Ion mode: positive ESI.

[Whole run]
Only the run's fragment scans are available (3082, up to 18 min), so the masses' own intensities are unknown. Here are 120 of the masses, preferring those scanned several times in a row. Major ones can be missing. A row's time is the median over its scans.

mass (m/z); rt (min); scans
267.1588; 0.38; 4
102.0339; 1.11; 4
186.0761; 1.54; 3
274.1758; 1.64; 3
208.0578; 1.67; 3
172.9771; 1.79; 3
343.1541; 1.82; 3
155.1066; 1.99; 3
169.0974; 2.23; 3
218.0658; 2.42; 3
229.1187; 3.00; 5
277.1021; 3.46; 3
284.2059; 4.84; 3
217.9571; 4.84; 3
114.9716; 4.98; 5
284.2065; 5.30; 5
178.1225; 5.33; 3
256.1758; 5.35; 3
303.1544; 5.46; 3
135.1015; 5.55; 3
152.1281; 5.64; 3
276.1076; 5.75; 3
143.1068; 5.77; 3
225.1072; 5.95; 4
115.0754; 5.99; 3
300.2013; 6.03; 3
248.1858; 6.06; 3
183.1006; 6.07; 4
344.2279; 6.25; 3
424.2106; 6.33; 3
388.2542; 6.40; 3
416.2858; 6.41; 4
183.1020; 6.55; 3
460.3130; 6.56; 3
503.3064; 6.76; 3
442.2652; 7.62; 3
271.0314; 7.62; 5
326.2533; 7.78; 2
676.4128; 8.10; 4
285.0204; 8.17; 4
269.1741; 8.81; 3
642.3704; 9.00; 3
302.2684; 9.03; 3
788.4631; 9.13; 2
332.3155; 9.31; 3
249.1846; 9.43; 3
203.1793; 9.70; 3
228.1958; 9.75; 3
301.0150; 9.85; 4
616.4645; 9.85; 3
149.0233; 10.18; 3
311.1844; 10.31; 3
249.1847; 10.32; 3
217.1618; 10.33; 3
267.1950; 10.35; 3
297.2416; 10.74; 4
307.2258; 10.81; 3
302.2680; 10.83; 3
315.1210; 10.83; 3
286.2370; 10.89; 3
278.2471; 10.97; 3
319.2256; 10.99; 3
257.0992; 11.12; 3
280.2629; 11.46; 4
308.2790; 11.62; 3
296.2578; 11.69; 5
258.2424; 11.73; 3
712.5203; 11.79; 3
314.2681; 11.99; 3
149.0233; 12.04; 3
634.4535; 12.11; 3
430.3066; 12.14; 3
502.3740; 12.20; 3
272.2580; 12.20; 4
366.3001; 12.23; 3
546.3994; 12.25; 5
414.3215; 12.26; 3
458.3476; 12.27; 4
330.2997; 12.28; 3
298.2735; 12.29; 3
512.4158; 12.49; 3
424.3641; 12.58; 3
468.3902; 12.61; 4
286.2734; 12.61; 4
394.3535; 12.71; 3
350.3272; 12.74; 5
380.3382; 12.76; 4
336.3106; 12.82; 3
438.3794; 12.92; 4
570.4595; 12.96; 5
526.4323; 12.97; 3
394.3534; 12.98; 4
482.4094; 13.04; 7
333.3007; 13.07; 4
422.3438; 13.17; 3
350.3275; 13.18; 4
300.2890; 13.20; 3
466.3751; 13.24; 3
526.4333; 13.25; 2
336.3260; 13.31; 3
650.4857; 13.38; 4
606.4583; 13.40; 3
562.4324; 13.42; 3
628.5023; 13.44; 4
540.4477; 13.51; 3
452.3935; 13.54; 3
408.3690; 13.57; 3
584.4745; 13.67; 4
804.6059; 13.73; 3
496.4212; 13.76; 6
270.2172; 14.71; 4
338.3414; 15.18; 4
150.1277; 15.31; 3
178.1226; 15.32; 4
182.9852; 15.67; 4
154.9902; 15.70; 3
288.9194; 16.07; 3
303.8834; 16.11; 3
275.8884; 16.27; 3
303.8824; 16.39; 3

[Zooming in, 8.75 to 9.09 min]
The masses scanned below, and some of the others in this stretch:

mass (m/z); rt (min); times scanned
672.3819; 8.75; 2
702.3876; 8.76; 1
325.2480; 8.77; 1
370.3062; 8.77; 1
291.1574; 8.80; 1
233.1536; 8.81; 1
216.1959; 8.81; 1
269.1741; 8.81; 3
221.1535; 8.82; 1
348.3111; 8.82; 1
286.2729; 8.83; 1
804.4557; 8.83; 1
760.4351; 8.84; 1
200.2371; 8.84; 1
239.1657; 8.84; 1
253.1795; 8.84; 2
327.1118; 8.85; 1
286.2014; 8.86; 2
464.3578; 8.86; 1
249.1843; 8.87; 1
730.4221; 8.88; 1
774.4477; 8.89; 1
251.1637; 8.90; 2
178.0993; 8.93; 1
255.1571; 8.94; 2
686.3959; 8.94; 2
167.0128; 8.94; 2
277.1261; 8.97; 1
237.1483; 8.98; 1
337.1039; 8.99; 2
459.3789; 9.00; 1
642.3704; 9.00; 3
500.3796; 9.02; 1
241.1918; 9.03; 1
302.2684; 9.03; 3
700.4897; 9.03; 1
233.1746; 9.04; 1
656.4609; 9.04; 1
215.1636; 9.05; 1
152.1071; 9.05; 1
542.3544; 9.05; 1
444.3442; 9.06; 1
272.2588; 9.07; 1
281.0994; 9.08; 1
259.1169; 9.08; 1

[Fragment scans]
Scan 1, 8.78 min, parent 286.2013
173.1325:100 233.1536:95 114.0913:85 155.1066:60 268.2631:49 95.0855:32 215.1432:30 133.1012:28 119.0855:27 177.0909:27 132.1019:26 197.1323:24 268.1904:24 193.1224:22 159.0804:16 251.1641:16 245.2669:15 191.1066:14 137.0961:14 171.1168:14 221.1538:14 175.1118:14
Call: The ion is C15H28NO4+.
Peaks: 268.1904: C15H26NO3+; 251.1641: C15H23O3+; 233.1536: C15H21O2+; 221.1538: C14H21O2+; 215.1432: C15H19O+; 197.1323: C15H17+; 193.1224: C12H17O2+; 191.1066: C12H15O2+; 175.1118: C12H15O+; 173.1325: C13H17+; 171.1168: C13H15+; 155.1066: C9H15O2+; 137.0961: C9H13O+; 133.1012: C10H13+; 119.0855: C9H11+; 95.0855: C7H11+

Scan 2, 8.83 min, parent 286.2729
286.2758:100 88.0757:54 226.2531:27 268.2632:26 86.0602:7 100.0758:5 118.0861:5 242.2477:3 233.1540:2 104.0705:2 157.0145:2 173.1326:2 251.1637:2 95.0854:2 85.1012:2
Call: The ion is C17H36NO2+.
Peaks: 286.2758: C17H36NO2+ precursor; 268.2632: C17H34NO+; 242.2477: C15H32NO+; 226.2531: C15H32N+; 118.0861: C5H12NO2+; 104.0705: C4H10NO2+; 100.0758: C5H10NO+; 88.0757: C4H10NO+; 86.0602: C4H8NO+
Possible structures for C17H35NO2 [M+H]+ (probability): 2-[2-hydroxyethyl(tridec-1-enyl)amino]ethanol, CCCCCCCCCCCC=CN(CCO)CCO 15%; something else 85%

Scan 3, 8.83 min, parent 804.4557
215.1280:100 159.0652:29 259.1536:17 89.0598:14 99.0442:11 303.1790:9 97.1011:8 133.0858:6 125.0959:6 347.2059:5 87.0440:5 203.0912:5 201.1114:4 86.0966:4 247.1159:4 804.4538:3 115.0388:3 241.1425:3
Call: By mass alone: 97.1011 C7H13+, 89.0598 C4H9O2+.

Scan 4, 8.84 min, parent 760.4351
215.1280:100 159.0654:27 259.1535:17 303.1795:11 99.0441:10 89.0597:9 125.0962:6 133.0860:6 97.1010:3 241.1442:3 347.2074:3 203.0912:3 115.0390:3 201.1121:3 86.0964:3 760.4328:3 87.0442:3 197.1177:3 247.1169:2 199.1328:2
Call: By mass alone: 133.0860 C6H13O3+, 125.0962 C8H13O+, 89.0597 C4H9O2+.

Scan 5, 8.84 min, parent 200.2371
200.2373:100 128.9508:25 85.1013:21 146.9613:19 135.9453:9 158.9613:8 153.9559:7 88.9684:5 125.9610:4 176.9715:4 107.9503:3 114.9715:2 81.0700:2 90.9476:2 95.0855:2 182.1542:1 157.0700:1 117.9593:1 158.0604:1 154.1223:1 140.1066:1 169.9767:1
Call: Tentative composition C13H30N+. The call may need more than this one scan.

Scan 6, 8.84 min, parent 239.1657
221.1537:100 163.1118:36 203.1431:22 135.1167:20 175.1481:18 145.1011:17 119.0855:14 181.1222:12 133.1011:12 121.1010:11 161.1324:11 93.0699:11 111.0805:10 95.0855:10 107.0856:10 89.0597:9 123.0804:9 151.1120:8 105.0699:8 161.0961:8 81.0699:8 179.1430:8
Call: C14H23O3+; most likely C14H22O3 as [M+H]+. No structure assigned.
Peaks: 221.1537: C14H21O2+; 203.1431: C14H19O+; 181.1222: C11H17O2+; 179.1430: C12H19O+; 175.1481: C13H19+; 163.1118: C11H15O+; 161.1324: C12H17+; 161.0961: C11H13O+; 151.1120: C10H15O+; 145.1011: C11H13+; 135.1167: C10H15+; 133.1011: C10H13+; 123.0804: C8H11O+; 121.1010: C9H13+; 119.0855: C9H11+; 111.0805: C7H11O+; 107.0856: C8H11+; 105.0699: C8H9+; 95.0855: C7H11+; 93.0699: C7H9+; 81.0699: C6H9+

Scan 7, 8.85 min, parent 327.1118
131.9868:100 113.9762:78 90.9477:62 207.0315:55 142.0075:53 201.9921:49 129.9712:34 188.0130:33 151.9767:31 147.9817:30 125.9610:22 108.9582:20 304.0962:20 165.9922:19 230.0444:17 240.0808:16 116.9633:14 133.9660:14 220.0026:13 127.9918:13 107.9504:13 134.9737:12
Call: Likely iron adduct ion: FeC14H25NO4+.

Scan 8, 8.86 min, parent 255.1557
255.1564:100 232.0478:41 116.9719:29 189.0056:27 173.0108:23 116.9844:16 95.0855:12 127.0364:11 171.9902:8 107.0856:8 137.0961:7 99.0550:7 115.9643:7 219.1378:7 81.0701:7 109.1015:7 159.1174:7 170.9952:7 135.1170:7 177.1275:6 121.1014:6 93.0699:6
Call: Tentative composition C12H24NaO4+. This ion alone may not settle the call. Some main peaks are unassigned, so the spectrum may be mixed.

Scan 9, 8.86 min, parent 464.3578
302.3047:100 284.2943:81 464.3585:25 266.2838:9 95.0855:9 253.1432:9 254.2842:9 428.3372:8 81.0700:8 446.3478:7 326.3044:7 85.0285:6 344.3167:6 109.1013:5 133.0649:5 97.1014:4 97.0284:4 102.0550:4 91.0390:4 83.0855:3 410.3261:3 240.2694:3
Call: The ion is C24H50NO7+.
Peaks: 464.3585: C24H50NO7+ precursor; 446.3478: C24H48NO6+; 428.3372: C24H46NO5+; 344.3167: C20H42NO3+; 326.3044: C20H40NO2+; 302.3047: C18H40NO2+; 284.2943: C18H38NO+; 266.2838: C18H36N+; 254.2842: C17H36N+; 253.1432: C14H21O4+; 133.0649: C9H9O+; 109.1013: C8H13+; 95.0855: C7H11+; 85.0285: C4H5O2+; 81.0700: C6H9+

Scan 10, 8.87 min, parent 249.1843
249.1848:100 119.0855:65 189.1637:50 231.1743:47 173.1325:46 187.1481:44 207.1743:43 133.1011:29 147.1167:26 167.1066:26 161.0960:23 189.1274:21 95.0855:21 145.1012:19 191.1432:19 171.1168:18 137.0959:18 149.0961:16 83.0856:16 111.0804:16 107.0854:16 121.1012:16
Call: The ion is C16H25O2+.
Peaks: 249.1848: C16H25O2+ precursor; 231.1743: C16H23O+; 207.1743: C14H23O+; 191.1432: C13H19O+; 189.1637: C14H21+; 189.1274: C13H17O+; 187.1481: C14H19+; 173.1325: C13H17+; 171.1168: C13H15+; 167.1066: C10H15O2+; 161.0960: C11H13O+; 149.0961: C10H13O+; 147.1167: C11H15+; 145.1012: C11H13+; 137.0959: C9H13O+; 133.1011: C10H13+; 121.1012: C9H13+; 119.0855: C9H11+; 111.0804: C7H11O+; 107.0854: C8H11+; 95.0855: C7H11+; 83.0856: C6H11+

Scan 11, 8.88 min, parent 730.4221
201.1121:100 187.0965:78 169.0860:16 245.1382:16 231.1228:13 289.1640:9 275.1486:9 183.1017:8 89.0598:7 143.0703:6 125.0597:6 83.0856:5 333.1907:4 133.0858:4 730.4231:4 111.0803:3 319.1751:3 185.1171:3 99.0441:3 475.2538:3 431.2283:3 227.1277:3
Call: Formula candidates: C33H64NO16+, score 0.34. By mass alone: 89.0598 C4H9O2+, 83.0856 C6H11+.

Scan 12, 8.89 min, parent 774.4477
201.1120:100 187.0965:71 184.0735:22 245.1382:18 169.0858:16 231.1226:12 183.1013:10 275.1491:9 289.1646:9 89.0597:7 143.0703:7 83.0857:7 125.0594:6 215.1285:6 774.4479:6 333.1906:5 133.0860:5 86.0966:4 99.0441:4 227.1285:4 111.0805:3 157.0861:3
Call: By mass alone: 133.0860 C6H13O3+, 89.0597 C4H9O2+, 83.0857 C6H11+.

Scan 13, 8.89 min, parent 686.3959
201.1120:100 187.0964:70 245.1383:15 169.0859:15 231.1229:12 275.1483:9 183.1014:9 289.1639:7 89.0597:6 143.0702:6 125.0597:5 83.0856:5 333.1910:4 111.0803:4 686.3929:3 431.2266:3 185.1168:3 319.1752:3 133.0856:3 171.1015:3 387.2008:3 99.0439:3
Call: C31H60NO15+; most likely C31H56O15 as [M+NH4]+. No structure assigned. A better scan would help confirm this.
Peaks: 686.3929: C31H60NO15+ precursor; 333.1910: C16H29O7+; 289.1639: C14H25O6+; 275.1483: C13H23O6+; 245.1383: C12H21O5+; 231.1229: C11H19O5+; 201.1120: C10H17O4+; 187.0964: C9H15O4+; 183.1014: C10H15O3+; 169.0859: C9H13O3+; 143.0702: C7H11O3+; 125.0597: C7H9O2+; 89.0597: C4H9O2+; 83.0856: C6H11+

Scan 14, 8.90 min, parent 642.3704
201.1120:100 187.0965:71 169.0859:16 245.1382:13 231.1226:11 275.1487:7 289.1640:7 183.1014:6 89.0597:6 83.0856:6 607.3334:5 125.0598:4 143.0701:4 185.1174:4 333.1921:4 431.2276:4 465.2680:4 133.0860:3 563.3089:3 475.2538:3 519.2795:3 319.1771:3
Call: Formula candidates: C29H56NO14+, score 0.56. Top candidate: [M+NH4]+ of C29H52O14. If C29H56NO14+: fragment formulas: 607.3334 C29H51O13+, 289.1640 C14H25O6+, 275.1487 C13H23O6+, 245.1382 C12H21O5+, 231.1226 C11H19O5+, 201.1120 C10H17O4+, 187.0965 C9H15O4+, 183.1014 C10H15O3+, 169.0859 C9H13O3+, 143.0701 C7H11O3+, 125.0598 C7H9O2+, 89.0597 C4H9O2+, 83.0856 C6H11+.

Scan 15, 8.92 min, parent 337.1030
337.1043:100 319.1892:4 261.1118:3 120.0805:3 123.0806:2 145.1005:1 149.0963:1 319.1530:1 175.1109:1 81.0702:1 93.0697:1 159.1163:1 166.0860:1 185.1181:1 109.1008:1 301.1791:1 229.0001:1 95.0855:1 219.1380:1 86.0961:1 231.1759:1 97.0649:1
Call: By mass alone: 159.1163 C12H15+, 149.0963 C10H13O+, 145.1005 C11H13+, 123.0806 C8H11O+, 120.0805 C8H10N+, 109.1008 C8H13+, 95.0855 C7H11+, 93.0697 C7H9+, 86.0961 C5H12N+, 81.0702 C6H9+. Possible markers: 120.0805 (phenylalanine immonium), 86.0961 (leucine or isoleucine immonium).

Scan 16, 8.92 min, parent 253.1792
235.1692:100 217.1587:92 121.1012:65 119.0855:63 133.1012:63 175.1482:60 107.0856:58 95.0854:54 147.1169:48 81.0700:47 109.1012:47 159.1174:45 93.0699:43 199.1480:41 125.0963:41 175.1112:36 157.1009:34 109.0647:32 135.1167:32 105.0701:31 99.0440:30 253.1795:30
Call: C15H25O3+; most likely C15H24O3 as [M+H]+. No structure assigned.
Peaks: 253.1795: C15H25O3+ precursor; 235.1692: C15H23O2+; 217.1587: C15H21O+; 199.1480: C15H19+; 175.1482: C13H19+; 175.1112: C12H15O+; 159.1174: C12H15+; 157.1009: C12H13+; 147.1169: C11H15+; 135.1167: C10H15+; 133.1012: C10H13+; 125.0963: C8H13O+; 121.1012: C9H13+; 119.0855: C9H11+; 109.1012: C8H13+; 109.0647: C7H9O+; 107.0856: C8H11+; 105.0701: C8H9+; 99.0440: C5H7O2+; 95.0854: C7H11+; 93.0699: C7H9+; 81.0700: C6H9+

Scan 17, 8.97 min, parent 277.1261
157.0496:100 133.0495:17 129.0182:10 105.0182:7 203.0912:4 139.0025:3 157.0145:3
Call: [M+H]+, C12H20O7, C(C(=O)OCC)C(O)(CC(=O)OCC)C(=O)OCC, Triethyl citrate [level 2] Isomers are not excluded. Compound class: Carboxylic acids and derivatives.
Peaks: 203.0912: C9H15O5+; 157.0496: C7H9O4+; 133.0495: C5H9O4+; 129.0182: C5H5O4+; 105.0182: C3H5O4+

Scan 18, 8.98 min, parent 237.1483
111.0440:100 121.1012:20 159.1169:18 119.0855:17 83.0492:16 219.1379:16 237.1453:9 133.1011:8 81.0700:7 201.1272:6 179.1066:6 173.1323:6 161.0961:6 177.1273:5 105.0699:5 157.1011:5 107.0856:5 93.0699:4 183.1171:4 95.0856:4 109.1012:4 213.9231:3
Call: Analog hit: 7-methylidene-10-oxo-4-propan-2-ylundec-5-enoic acid | C=C(C=CC(CCC(=O)O)C(C)C)CCC(C)=O | [M+H]+ | delta -16.0313 | -CH4. That gives C14H20O3 ([M+H]+). Treat the relationship as a lead only.
Peaks: 219.1379: C14H19O2+; 201.1272: C14H17O+; 183.1171: C14H15+; 179.1066: C11H15O2+; 177.1273: C12H17O+; 173.1323: C13H17+; 161.0961: C11H13O+; 159.1169: C12H15+; 157.1011: C12H13+; 133.1011: C10H13+; 121.1012: C9H13+; 119.0855: C9H11+; 111.0440: C6H7O2+; 109.1012: C8H13+; 107.0856: C8H11+; 105.0699: C8H9+; 95.0856: C7H11+; 93.0699: C7H9+; 81.0700: C6H9+

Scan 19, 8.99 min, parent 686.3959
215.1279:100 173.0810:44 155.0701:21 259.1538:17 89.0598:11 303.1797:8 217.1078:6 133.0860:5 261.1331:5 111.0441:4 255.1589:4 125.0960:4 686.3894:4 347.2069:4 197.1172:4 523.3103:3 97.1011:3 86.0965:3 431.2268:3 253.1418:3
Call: C31H60NO15+; most likely C31H56O15 as [M+NH4]+. No structure assigned.
Peaks: 686.3894: C31H60NO15+ precursor; 347.2069: C17H31O7+; 303.1797: C15H27O6+; 261.1331: C12H21O6+; 259.1538: C13H23O5+; 255.1589: C14H23O4+; 217.1078: C10H17O5+; 215.1279: C11H19O4+; 197.1172: C11H17O3+; 173.0810: C8H13O4+; 155.0701: C8H11O3+; 133.0860: C6H13O3+; 125.0960: C8H13O+; 111.0441: C6H7O2+; 89.0598: C4H9O2+

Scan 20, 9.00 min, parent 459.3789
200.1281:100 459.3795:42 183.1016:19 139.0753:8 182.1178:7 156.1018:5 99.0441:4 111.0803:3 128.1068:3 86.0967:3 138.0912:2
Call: Formula candidates: C25H51N2O5+, score 0.89. If C25H51N2O5+: fragment formulas: 200.1281 C10H18NO3+, 183.1016 C10H15O3+, 182.1178 C10H16NO2+, 156.1018 C8H14NO2+, 139.0753 C8H11O2+, 99.0441 C5H7O2+.

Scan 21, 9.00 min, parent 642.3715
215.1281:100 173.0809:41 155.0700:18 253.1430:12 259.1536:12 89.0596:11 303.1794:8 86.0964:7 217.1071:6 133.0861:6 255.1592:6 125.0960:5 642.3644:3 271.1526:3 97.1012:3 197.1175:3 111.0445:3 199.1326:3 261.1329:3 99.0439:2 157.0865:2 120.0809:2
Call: Tentative composition C29H56NO14+.
Peaks: 642.3644: C29H56NO14+ precursor; 303.1794: C15H27O6+; 259.1536: C13H23O5+; 255.1592: C14H23O4+; 253.1430: C14H21O4+; 217.1071: C10H17O5+; 215.1281: C11H19O4+; 173.0809: C8H13O4+; 155.0700: C8H11O3+; 133.0861: C6H13O3+; 125.0960: C8H13O+; 89.0596: C4H9O2+; 86.0964: C5H12N+

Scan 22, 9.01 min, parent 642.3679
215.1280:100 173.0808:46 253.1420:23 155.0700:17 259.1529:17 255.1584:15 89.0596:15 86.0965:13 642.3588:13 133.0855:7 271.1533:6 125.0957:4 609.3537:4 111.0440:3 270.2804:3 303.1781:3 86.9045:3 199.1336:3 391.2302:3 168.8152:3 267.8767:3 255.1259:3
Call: Tentative composition C29H56NO14+.
Peaks: 271.1533: C14H23O5+; 259.1529: C13H23O5+; 255.1584: C14H23O4+; 253.1420: C14H21O4+; 215.1280: C11H19O4+; 173.0808: C8H13O4+; 155.0700: C8H11O3+; 133.0855: C6H13O3+; 125.0957: C8H13O+; 89.0596: C4H9O2+; 86.0965: C5H12N+

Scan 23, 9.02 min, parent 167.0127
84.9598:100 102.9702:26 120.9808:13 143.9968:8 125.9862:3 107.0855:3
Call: Reads as inorganic or metal-containing ion.

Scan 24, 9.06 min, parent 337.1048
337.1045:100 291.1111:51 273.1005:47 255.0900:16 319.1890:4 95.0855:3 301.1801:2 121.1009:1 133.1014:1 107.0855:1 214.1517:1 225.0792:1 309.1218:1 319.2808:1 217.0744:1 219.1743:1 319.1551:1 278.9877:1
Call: Tentative composition C18H18NaO5+. This ion alone may not settle the call.

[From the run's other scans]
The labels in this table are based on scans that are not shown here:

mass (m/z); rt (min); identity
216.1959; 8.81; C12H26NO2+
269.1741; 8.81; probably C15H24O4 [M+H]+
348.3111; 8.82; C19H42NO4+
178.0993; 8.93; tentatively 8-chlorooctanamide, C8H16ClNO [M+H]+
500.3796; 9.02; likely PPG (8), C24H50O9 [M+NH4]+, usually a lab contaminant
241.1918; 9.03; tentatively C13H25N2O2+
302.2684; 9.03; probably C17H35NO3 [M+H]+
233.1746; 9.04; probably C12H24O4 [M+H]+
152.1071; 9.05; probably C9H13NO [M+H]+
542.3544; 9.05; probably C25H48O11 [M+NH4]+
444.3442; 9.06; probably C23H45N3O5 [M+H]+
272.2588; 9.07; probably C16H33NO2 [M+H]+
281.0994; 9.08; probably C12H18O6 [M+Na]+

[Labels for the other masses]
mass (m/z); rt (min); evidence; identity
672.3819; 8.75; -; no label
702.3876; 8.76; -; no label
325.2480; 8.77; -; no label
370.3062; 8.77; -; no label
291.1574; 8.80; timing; probably [M+Na]+ of the molecule that gives 269.1741 (C15H24O4)
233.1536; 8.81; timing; probably [M+H-2H2O]+ of the molecule that gives 269.1741 (C15H24O4)
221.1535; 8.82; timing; probably [M+H-H2O]+ of the molecule that gives 239.1657 (C14H22O3)
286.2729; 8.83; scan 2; C17H36NO2+
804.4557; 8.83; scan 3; no label
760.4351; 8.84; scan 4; no label
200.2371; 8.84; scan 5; tentatively C13H30N+
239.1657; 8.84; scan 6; probably C14H22O3 [M+H]+
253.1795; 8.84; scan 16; probably C15H24O3 [M+H]+
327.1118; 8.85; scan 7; probably an iron adduct ion
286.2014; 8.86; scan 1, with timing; probably [M+NH4]+ of the molecule that gives 269.1741 (C15H24O4)
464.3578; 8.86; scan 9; C24H50NO7+
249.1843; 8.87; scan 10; C16H25O2+
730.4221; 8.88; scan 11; no label
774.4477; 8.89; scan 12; no label
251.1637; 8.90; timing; probably [M+H-H2O]+ of the molecule that gives 269.1741 (C15H24O4)
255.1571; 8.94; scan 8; tentatively C12H24NaO4+ (the spectrum may be mixed)
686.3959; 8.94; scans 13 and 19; probably C31H56O15 [M+NH4]+
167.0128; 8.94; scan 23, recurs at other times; probably an inorganic or metal-containing ion (perhaps background, or a peak's tail)
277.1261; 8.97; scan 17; putatively Triethyl citrate, C12H20O7 [M+H]+, usually a lab contaminant
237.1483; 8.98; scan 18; probably C14H20O3 [M+H]+
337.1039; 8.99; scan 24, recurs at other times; tentatively C18H18NaO5+ (perhaps background, or a peak's tail)
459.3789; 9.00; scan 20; no label
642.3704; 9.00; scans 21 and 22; tentatively C29H56NO14+
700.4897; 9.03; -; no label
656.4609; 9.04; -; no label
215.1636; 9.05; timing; probably [M+H-H2O]+ of the molecule that gives 233.1746 (C12H24O4)
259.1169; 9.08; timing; probably [M+H]+ of the molecule that gives 281.0994 (C12H18O6)

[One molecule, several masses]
- At 8.81 min, 5 masses probably come from one molecule, C15H24O4: 269.1741 [M+H]+, 291.1574 [M+Na]+, 286.2014 [M+NH4]+, 251.1637 [M+H-H2O]+ and 233.1536 [M+H-2H2O]+.
- At 8.84 min, 2 masses probably come from one molecule, C14H22O3: 239.1657 [M+H]+ and 221.1535 [M+H-H2O]+.
- At 9.04 min, 2 masses probably come from one molecule, C12H24O4: 233.1746 [M+H]+ and 215.1636 [M+H-H2O]+.
- At 9.08 min, 2 masses probably come from one molecule, C12H18O6: 281.0994 [M+Na]+ and 259.1169 [M+H]+.